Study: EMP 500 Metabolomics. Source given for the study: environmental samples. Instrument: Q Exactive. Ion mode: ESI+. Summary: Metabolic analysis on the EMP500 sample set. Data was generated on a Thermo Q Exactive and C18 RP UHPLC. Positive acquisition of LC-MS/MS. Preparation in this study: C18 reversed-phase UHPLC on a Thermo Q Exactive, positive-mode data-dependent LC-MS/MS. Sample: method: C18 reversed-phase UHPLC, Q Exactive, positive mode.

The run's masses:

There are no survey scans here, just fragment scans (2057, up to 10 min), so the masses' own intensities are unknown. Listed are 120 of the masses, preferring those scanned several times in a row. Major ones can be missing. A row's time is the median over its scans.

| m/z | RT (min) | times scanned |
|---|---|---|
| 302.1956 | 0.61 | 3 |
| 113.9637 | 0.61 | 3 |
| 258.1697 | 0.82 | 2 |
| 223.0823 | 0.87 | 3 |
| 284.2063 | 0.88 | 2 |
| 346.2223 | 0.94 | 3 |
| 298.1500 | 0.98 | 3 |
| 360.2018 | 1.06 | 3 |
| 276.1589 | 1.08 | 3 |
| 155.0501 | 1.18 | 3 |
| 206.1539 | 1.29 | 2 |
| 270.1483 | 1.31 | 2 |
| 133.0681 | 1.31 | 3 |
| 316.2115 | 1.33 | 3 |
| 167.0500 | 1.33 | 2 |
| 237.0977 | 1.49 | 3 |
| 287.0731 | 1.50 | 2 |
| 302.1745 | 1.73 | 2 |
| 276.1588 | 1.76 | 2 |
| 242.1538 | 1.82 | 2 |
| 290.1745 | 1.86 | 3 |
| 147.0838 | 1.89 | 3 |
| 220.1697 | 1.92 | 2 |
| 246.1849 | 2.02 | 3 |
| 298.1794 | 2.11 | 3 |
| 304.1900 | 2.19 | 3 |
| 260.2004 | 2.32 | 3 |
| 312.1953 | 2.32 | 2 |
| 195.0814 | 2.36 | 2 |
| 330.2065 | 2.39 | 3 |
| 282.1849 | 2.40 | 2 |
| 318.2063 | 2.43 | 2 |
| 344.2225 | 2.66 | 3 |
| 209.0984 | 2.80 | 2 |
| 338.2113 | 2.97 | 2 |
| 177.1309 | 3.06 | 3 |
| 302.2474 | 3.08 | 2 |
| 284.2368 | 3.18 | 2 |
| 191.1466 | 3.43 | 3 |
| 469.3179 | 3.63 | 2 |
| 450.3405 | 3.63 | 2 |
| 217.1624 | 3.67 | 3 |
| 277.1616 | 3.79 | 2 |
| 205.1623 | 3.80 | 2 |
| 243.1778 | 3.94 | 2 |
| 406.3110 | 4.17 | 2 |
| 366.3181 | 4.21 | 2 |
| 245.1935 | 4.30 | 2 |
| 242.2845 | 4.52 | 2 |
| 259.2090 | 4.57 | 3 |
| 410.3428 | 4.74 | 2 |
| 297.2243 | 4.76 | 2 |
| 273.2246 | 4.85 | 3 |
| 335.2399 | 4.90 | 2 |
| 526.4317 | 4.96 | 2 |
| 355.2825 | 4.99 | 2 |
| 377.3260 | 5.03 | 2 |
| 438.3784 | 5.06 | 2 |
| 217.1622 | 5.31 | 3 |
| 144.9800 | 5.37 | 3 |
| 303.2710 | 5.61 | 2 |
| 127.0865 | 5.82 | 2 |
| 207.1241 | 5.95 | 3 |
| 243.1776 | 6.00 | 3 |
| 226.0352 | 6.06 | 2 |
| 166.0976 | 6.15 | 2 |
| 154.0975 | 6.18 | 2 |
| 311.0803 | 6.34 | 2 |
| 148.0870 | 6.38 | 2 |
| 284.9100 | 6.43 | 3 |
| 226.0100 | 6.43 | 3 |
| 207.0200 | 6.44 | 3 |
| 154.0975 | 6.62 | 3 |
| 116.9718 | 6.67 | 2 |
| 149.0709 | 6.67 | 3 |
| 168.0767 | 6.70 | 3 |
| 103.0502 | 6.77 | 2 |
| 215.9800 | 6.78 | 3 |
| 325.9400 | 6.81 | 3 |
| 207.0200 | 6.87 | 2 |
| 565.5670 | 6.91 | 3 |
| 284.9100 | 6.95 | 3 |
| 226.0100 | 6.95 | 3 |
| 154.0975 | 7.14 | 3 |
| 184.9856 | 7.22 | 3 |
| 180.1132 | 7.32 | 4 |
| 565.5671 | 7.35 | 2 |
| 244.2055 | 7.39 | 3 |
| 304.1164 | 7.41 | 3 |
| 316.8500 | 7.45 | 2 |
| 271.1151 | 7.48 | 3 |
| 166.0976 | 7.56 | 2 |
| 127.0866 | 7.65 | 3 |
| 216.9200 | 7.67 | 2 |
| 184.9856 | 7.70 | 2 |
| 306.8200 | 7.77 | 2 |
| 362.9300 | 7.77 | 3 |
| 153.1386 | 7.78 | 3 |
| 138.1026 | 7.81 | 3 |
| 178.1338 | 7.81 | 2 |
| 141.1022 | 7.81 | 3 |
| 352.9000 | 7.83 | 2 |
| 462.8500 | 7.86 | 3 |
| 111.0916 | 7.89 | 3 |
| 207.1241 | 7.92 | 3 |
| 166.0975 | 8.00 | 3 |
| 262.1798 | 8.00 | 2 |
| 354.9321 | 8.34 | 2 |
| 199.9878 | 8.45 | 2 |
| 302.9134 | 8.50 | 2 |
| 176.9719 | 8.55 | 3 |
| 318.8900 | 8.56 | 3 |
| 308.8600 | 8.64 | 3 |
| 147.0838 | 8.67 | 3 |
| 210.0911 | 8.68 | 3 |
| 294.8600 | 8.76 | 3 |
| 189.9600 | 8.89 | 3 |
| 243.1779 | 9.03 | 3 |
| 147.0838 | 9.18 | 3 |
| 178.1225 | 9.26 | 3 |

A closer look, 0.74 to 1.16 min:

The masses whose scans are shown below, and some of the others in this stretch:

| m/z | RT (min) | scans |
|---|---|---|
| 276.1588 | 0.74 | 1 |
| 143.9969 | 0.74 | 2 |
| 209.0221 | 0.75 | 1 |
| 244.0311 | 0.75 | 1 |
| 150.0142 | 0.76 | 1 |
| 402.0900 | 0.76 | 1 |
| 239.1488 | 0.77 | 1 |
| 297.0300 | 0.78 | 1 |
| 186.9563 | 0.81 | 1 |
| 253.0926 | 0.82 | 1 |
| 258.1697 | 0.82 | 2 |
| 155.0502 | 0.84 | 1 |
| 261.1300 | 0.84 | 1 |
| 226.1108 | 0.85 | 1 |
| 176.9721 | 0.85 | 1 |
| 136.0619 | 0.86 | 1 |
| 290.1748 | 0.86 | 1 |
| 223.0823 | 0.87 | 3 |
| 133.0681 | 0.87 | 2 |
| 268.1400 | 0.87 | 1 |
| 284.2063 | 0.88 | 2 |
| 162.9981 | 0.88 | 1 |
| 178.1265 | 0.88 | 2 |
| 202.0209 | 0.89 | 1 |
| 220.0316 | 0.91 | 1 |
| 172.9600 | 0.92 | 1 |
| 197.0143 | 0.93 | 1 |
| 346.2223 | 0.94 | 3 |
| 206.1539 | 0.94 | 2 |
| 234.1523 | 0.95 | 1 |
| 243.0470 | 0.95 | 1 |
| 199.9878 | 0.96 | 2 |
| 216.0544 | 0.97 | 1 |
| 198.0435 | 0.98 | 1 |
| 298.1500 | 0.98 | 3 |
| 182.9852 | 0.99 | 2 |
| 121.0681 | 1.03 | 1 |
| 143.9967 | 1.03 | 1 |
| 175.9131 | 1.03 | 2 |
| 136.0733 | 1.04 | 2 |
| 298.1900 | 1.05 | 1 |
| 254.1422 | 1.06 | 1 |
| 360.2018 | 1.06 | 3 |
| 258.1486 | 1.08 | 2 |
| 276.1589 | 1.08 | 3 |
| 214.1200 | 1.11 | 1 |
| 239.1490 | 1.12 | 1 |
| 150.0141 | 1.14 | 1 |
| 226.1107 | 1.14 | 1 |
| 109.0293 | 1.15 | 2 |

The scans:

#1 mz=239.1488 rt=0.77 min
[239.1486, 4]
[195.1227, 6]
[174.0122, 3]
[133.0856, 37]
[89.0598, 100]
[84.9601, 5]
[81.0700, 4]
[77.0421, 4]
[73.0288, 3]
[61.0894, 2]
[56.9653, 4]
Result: Likely pentaethylene glycol, OCCOCCOCCOCCOCCO or a close isomer (C10H22O6, [M+H]+). (p = 0.80). Likely class: Organooxygen compounds.
Ranked candidates for C10H22O6 [M+H]+: pentaethylene glycol, OCCOCCOCCOCCOCCO 0.42; other 0.58
Peak assignments: 89.0598 C4H9O2+ (C6H14O4 lost); 133.0856 C6H13O3+ (C4H10O3 lost); 195.1227 C8H19O5+ (C2H4O lost); 239.1486 C10H23O6+ precursor

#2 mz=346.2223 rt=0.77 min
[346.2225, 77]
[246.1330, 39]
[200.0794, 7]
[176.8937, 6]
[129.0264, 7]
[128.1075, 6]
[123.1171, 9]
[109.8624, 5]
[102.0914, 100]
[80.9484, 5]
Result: Best ion formula, uncertain: C17H32NO6+. (p = 0.77).
Peak assignments: 102.0914 C5H12NO+; 123.1171 C9H15+; 128.1075 C7H14NO+; 246.1330 C11H20NO5+ (C6H12O lost); 346.2225 C17H32NO6+ precursor

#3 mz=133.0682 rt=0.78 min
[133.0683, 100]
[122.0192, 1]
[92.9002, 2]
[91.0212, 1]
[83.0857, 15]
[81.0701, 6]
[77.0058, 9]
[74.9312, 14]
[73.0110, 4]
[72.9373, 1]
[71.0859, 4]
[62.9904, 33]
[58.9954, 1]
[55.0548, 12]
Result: Best ion formula, uncertain: C6H13OS+. (p = 0.70).
Ranked candidates for C6H12OS [M+H]+: 1-sulfinylhexane, CCCCCC=S=O 0.17; 3-methyl-1-sulfinylpentane, CCC(C)CC=S=O 0.04; other 0.79
Peak assignments: 55.0548 C4H7+ (C2H6OS lost); 62.9904 CH3OS+ (C5H10 lost); 71.0859 C5H11+ (CH2OS lost); 73.0110 C3H5S+ (C3H8O lost); 77.0058 C2H5OS+ (C4H8 lost); 81.0701 C6H9+; 83.0857 C6H11+ (H2OS lost); 133.0683 C6H13OS+ precursor

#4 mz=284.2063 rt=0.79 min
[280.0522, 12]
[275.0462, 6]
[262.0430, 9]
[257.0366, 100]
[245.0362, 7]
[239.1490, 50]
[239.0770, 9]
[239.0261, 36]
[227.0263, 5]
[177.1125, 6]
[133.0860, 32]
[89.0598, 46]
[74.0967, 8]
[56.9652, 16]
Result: Ion formula C12H30NO6+; adduct and structure open. This scan alone may not settle the call. Much of the strong signal is not assigned to this ion.

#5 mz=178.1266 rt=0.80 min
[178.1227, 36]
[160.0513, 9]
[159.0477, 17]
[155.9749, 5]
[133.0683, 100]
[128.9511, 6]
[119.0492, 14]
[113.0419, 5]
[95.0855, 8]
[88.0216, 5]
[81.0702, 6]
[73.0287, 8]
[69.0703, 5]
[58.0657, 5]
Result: Mass differences fit C2H7N to 133.0683. Low-mass fragments fit 58.0657 C3H8N+. Ranked ion formulas (unconfirmed): C8H20NOS+, score 0.35.

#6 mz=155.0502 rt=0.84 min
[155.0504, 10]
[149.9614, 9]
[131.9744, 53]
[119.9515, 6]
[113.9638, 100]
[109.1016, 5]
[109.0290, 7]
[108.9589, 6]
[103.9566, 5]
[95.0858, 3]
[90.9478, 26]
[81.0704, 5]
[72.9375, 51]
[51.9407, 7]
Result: Ion formula C6H12NaOS+; adduct and structure open. Another ion of the same compound would help confirm this. Much of the strong signal is not assigned to this ion.

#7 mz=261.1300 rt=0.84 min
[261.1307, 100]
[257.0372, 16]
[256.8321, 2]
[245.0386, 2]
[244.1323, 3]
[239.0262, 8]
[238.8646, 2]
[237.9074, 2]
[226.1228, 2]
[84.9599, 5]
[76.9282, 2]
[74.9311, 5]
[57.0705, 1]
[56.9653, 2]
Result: Comes out with scan 1, and together they fit one molecule, C10H22O6, as [M+H]+ there and [M+Na]+ here. That would make the ion C10H22NaO6+.

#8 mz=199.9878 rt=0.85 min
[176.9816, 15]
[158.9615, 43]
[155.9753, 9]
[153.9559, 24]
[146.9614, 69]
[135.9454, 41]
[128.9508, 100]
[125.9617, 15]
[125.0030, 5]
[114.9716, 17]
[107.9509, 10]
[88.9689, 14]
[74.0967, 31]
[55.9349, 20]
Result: Reads as inorganic or metal-containing ion. (p = 0.80)

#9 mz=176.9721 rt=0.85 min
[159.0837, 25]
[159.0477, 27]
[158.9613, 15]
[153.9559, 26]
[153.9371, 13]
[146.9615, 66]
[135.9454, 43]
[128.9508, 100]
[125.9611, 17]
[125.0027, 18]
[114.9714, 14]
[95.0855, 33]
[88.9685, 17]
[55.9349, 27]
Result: Reads as inorganic or metal-containing ion. (p = 0.80)

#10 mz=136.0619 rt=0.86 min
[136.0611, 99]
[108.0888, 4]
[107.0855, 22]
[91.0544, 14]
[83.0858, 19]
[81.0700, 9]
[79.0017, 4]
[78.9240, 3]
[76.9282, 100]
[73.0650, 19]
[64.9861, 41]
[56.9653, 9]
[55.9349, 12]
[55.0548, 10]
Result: Best ion formula, uncertain: C5H6N5+. This scan alone may not settle the call.

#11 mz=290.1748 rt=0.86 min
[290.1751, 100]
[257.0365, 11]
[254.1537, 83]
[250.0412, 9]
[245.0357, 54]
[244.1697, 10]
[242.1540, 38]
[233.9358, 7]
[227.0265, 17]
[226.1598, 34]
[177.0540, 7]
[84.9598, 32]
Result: Best ion formula, uncertain: C17H24NO3+. This scan alone may not settle the call. (p = 0.81).
Peak assignments: 177.0540 C10H9O3+ (C7H15N lost); 226.1598 C16H20N+ (CH2O2 + H2O lost); 242.1540 C16H20NO+ (CH4O2 lost); 244.1697 C16H22NO+ (CH2O2 lost); 254.1537 C17H20NO+ (2 H2O lost); 290.1751 C17H24NO3+ precursor

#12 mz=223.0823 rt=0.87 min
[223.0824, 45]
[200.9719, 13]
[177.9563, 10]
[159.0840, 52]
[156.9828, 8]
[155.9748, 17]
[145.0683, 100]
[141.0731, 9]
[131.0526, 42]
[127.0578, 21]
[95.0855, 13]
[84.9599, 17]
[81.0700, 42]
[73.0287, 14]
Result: Best ion formula, uncertain: C9H19O2S2+. (p = 0.54).
Peak assignments: 73.0287 C3H5O2+ (C6H14S2 lost); 81.0700 C6H9+; 95.0855 C7H11+; 127.0578 C7H11S+; 131.0526 C6H11OS+ (C3H8OS lost); 141.0731 C8H13S+; 145.0683 C7H13OS+ (C2H6OS lost); 159.0840 C8H15OS+ (CH4OS lost); 223.0824 C9H19O2S2+ precursor

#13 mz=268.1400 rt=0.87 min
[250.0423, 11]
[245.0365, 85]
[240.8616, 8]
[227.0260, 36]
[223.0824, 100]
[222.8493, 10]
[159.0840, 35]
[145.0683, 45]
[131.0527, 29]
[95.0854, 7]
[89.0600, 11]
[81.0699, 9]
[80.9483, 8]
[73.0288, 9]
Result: Mass differences fit C2H7N to 223.0824. Low-mass fragments fit 95.0854 C7H11+, 89.0600 C4H9O2+, 73.0288 C3H5O2+.

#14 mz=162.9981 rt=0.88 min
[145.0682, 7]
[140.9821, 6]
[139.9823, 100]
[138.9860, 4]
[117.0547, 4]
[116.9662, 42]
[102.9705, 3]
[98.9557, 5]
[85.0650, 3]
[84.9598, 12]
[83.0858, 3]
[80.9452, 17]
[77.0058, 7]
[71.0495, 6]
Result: Reads as inorganic or metal-containing ion. (p = 0.80)

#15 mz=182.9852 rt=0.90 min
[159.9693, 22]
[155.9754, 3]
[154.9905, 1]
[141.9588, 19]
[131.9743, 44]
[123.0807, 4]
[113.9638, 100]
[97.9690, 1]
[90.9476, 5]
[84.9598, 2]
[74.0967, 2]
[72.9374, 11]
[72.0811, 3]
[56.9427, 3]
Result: Reads as inorganic or metal-containing ion. (p = 0.80)

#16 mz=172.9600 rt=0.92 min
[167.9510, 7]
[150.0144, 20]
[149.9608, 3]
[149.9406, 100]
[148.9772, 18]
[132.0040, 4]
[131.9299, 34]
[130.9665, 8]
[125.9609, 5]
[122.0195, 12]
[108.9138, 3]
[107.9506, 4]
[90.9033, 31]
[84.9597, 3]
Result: Reads as inorganic or metal-containing ion. (p = 0.80)

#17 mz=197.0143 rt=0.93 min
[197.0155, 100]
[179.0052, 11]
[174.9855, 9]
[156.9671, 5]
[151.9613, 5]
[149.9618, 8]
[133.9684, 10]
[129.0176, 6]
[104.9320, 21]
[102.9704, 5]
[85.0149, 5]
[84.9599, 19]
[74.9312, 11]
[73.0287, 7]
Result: No annotation.

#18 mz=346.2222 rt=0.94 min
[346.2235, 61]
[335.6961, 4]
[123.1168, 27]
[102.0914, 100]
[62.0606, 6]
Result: Likely formula C17H31NO6 ([M+H]+, ion C17H32NO6+). (p = 0.98).
Ranked candidates for C17H31NO6 [M+H]+: CC1(C)CC(OC(=O)CCC(=O)OCCO)CC(C)(C)N1CCO (in silico) 0.16; CC1(C)CC(OCCOC(=O)CCC(=O)O)CC(C)(C)N1CCO (in silico) 0.05; other 0.79
Peak assignments: 62.0606 C2H8NO+; 102.0914 C5H12NO+; 123.1168 C9H15+; 346.2235 C17H32NO6+ precursor

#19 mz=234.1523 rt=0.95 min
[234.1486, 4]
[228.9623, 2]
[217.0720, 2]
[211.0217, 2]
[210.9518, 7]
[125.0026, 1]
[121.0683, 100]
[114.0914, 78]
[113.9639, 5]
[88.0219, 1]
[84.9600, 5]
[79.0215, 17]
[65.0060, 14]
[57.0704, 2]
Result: Ranked ion formulas (unconfirmed): C11H24NO2S+, score 0.82. The first would be C11H23NO2S as [M+H]+. If C11H24NO2S+: peaks explained: 121.0683 C5H13OS+, 114.0914 C6H12NO+, 79.0215 C2H7OS+, 65.0060 CH5OS+.

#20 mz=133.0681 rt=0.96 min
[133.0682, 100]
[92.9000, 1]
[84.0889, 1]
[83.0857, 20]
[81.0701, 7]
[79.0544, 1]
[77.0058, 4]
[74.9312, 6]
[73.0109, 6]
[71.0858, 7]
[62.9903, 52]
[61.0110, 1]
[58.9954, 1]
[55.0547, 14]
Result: Likely formula C6H12OS ([M+H]+, ion C6H13OS+). (p = 0.87).
Ranked candidates for C6H12OS [M+H]+: 1-sulfinylhexane, CCCCCC=S=O 0.37; 3-methyl-1-sulfinylpentane, CCC(C)CC=S=O 0.14; other 0.49
Peak assignments: 55.0547 C4H7+ (C2H6OS lost); 62.9903 CH3OS+ (C5H10 lost); 71.0858 C5H11+ (CH2OS lost); 73.0109 C3H5S+ (C3H8O lost); 77.0058 C2H5OS+ (C4H8 lost); 81.0701 C6H9+; 83.0857 C6H11+ (H2OS lost); 133.0682 C6H13OS+ precursor

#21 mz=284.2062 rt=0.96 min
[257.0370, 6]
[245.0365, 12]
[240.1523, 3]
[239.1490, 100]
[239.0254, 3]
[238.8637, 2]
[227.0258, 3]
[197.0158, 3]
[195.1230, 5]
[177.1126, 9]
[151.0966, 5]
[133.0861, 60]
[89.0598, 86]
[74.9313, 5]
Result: Likely formula C12H26O6 ([M+NH4]+, ion C12H30NO6+). (p = 0.91). Likely class: Organooxygen compounds.
Ranked candidates for C12H26O6 [M+NH4]+: 3,6,9,12,15-Pentaoxaheptadecan-1-ol, CCOCCOCCOCCOCCOCCO 0.54; other 0.46
Peak assignments: 89.0598 C4H9O2+; 133.0861 C6H13O3+; 151.0966 C6H15O4+ (C6H15NO2 lost); 195.1230 C8H19O5+ (C4H11NO lost); 239.1490 C10H23O6+ (C2H7N lost)

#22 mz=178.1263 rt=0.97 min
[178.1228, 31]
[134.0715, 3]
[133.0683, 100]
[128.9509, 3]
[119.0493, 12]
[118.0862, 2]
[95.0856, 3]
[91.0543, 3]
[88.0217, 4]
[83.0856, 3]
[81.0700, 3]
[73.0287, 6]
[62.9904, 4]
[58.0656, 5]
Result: Mass differences fit C2H7N to 133.0683. Ranked ion formulas (unconfirmed): C8H20NOS+, score 0.46.

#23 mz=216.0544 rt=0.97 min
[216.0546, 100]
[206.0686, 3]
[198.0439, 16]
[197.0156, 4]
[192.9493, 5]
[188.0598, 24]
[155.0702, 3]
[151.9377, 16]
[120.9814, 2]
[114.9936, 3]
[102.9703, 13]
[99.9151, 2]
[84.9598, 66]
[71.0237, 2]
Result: Probably not a sample metabolite as such: calcium adduct ion, CaC7H14NO4+. (p = 0.74)

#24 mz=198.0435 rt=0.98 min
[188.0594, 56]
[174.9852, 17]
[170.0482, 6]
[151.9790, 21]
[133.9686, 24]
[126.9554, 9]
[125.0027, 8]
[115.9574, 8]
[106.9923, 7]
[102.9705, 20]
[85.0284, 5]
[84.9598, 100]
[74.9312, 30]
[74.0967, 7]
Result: Probably not a sample metabolite as such: calcium adduct ion, CaC7H12NO3+. (p = 0.80)

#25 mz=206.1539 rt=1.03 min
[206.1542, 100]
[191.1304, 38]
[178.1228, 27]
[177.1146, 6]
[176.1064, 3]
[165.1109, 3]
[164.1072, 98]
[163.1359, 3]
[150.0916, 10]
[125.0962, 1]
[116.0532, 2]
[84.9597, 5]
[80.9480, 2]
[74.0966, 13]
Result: Likely formula C13H19NO ([M+H]+, ion C13H20NO+). (p = 0.92).
Peak assignments: 74.0966 C4H12N+ (C9H8O lost); 150.0916 C9H12NO+ (C4H8 lost); 164.1072 C10H14NO+ (C3H6 lost); 178.1228 C11H16NO+ (C2H4 lost); 191.1304 C12H17NO+•; 206.1542 C13H20NO+ precursor

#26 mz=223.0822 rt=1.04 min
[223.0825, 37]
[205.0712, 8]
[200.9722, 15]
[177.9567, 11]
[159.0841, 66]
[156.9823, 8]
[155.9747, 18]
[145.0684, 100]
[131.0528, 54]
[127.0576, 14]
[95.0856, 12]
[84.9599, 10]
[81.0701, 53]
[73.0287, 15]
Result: Best ion formula, uncertain: C9H19O2S2+. (p = 0.54).
Peak assignments: 73.0287 C3H5O2+ (C6H14S2 lost); 81.0701 C6H9+; 95.0856 C7H11+; 127.0576 C7H11S+; 131.0528 C6H11OS+ (C3H8OS lost); 145.0684 C7H13OS+ (C2H6OS lost); 159.0841 C8H15OS+ (CH4OS lost); 205.0712 C9H17OS2+ (H2O lost); 223.0825 C9H19O2S2+ precursor

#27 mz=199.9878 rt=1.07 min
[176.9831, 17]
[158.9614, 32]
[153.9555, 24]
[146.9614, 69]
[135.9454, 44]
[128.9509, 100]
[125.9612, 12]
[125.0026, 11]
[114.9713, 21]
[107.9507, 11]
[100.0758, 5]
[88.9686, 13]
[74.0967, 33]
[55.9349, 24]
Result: Reads as inorganic or metal-containing ion. (p = 0.80)

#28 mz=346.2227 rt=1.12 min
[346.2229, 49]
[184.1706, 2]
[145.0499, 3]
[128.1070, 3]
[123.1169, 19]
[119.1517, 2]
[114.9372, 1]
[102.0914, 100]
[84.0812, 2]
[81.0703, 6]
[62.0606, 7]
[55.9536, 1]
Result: Likely formula C17H31NO6 ([M+H]+, ion C17H32NO6+). (p = 0.99).
Ranked candidates for C17H31NO6 [M+H]+: CC1(C)CC(OC(=O)CCC(=O)OCCO)CC(C)(C)N1CCO (in silico) 0.16; CC1(C)CC(OCCOC(=O)CCC(=O)O)CC(C)(C)N1CCO (in silico) 0.05; other 0.79
Peak assignments: 62.0606 C2H8NO+; 81.0703 C6H9+; 102.0914 C5H12NO+; 123.1169 C9H15+; 346.2229 C17H32NO6+ precursor

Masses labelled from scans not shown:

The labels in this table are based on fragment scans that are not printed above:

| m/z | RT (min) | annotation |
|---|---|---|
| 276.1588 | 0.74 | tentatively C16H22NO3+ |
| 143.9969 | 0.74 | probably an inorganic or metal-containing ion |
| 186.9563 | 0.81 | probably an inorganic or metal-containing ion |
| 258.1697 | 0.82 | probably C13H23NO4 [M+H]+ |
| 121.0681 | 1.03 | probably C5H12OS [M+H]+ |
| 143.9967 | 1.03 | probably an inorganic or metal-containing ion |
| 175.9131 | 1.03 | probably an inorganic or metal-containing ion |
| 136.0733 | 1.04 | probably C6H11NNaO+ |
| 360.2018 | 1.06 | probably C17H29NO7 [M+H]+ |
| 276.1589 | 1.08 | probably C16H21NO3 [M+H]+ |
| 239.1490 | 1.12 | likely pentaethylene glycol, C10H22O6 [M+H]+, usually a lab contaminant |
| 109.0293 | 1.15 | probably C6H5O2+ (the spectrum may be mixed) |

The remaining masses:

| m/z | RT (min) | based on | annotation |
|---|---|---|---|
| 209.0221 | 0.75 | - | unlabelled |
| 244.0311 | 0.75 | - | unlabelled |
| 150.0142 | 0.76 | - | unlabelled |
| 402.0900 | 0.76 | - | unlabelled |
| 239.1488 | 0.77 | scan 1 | likely pentaethylene glycol or an isomer, C10H22O6 [M+H]+, usually a lab contaminant |
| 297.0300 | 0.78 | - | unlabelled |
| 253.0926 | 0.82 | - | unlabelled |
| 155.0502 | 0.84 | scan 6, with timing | probably [M+Na]+ of the molecule that gives 133.0681 (C6H12OS) |
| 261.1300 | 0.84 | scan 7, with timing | probably [M+Na]+ of the molecule that gives 239.1488 (likely pentaethylene glycol or an isomer), usually a lab contaminant |
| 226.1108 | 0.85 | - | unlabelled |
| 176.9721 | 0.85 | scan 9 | probably an inorganic or metal-containing ion |
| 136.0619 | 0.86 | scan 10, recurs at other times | tentatively C5H6N5+ (perhaps background, or a peak's tail) |
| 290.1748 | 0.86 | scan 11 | tentatively C17H24NO3+ |
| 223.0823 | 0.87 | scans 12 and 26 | tentatively C9H19O2S2+ |
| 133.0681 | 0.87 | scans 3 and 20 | probably C6H12OS [M+H]+ |
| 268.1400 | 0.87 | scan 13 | unlabelled |
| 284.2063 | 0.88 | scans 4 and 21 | probably C12H26O6 [M+NH4]+ |
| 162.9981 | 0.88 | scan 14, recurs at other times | probably an inorganic or metal-containing ion (perhaps background, or a peak's tail) |
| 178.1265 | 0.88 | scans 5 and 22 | unlabelled |
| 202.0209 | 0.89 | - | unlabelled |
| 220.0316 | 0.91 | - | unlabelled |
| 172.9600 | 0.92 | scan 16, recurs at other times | probably an inorganic or metal-containing ion (perhaps background, or a peak's tail) |
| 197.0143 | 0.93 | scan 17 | unlabelled |
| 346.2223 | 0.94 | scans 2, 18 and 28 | probably C17H31NO6 [M+H]+ |
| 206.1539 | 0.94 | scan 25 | probably C13H19NO [M+H]+ |
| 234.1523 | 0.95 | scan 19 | unlabelled |
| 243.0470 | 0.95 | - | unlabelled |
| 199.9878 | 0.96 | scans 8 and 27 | probably an inorganic or metal-containing ion |
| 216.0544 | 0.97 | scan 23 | probably a calcium adduct ion |
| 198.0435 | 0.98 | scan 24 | probably a calcium adduct ion |
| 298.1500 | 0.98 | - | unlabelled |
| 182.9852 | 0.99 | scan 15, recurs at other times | probably an inorganic or metal-containing ion (perhaps background, or a peak's tail) |
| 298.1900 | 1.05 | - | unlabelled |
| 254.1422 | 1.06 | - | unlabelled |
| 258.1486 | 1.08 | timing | probably [M+H-H2O]+ of the molecule that gives 276.1589 (C16H21NO3) |
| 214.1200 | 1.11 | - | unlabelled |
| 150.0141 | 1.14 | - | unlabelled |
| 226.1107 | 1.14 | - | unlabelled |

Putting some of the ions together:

- At 0.77 min, 2 masses probably come from one molecule, likely pentaethylene glycol or an isomer (C10H22O6), usually a lab contaminant: 239.1488 [M+H]+ and 261.1300 [M+Na]+.
- At 0.87 min, 2 masses probably come from one molecule, C6H12OS: 133.0681 [M+H]+ and 155.0502 [M+Na]+.
- At 1.08 min, 2 masses probably come from one molecule, C16H21NO3: 276.1589 [M+H]+ and 258.1486 [M+H-H2O]+.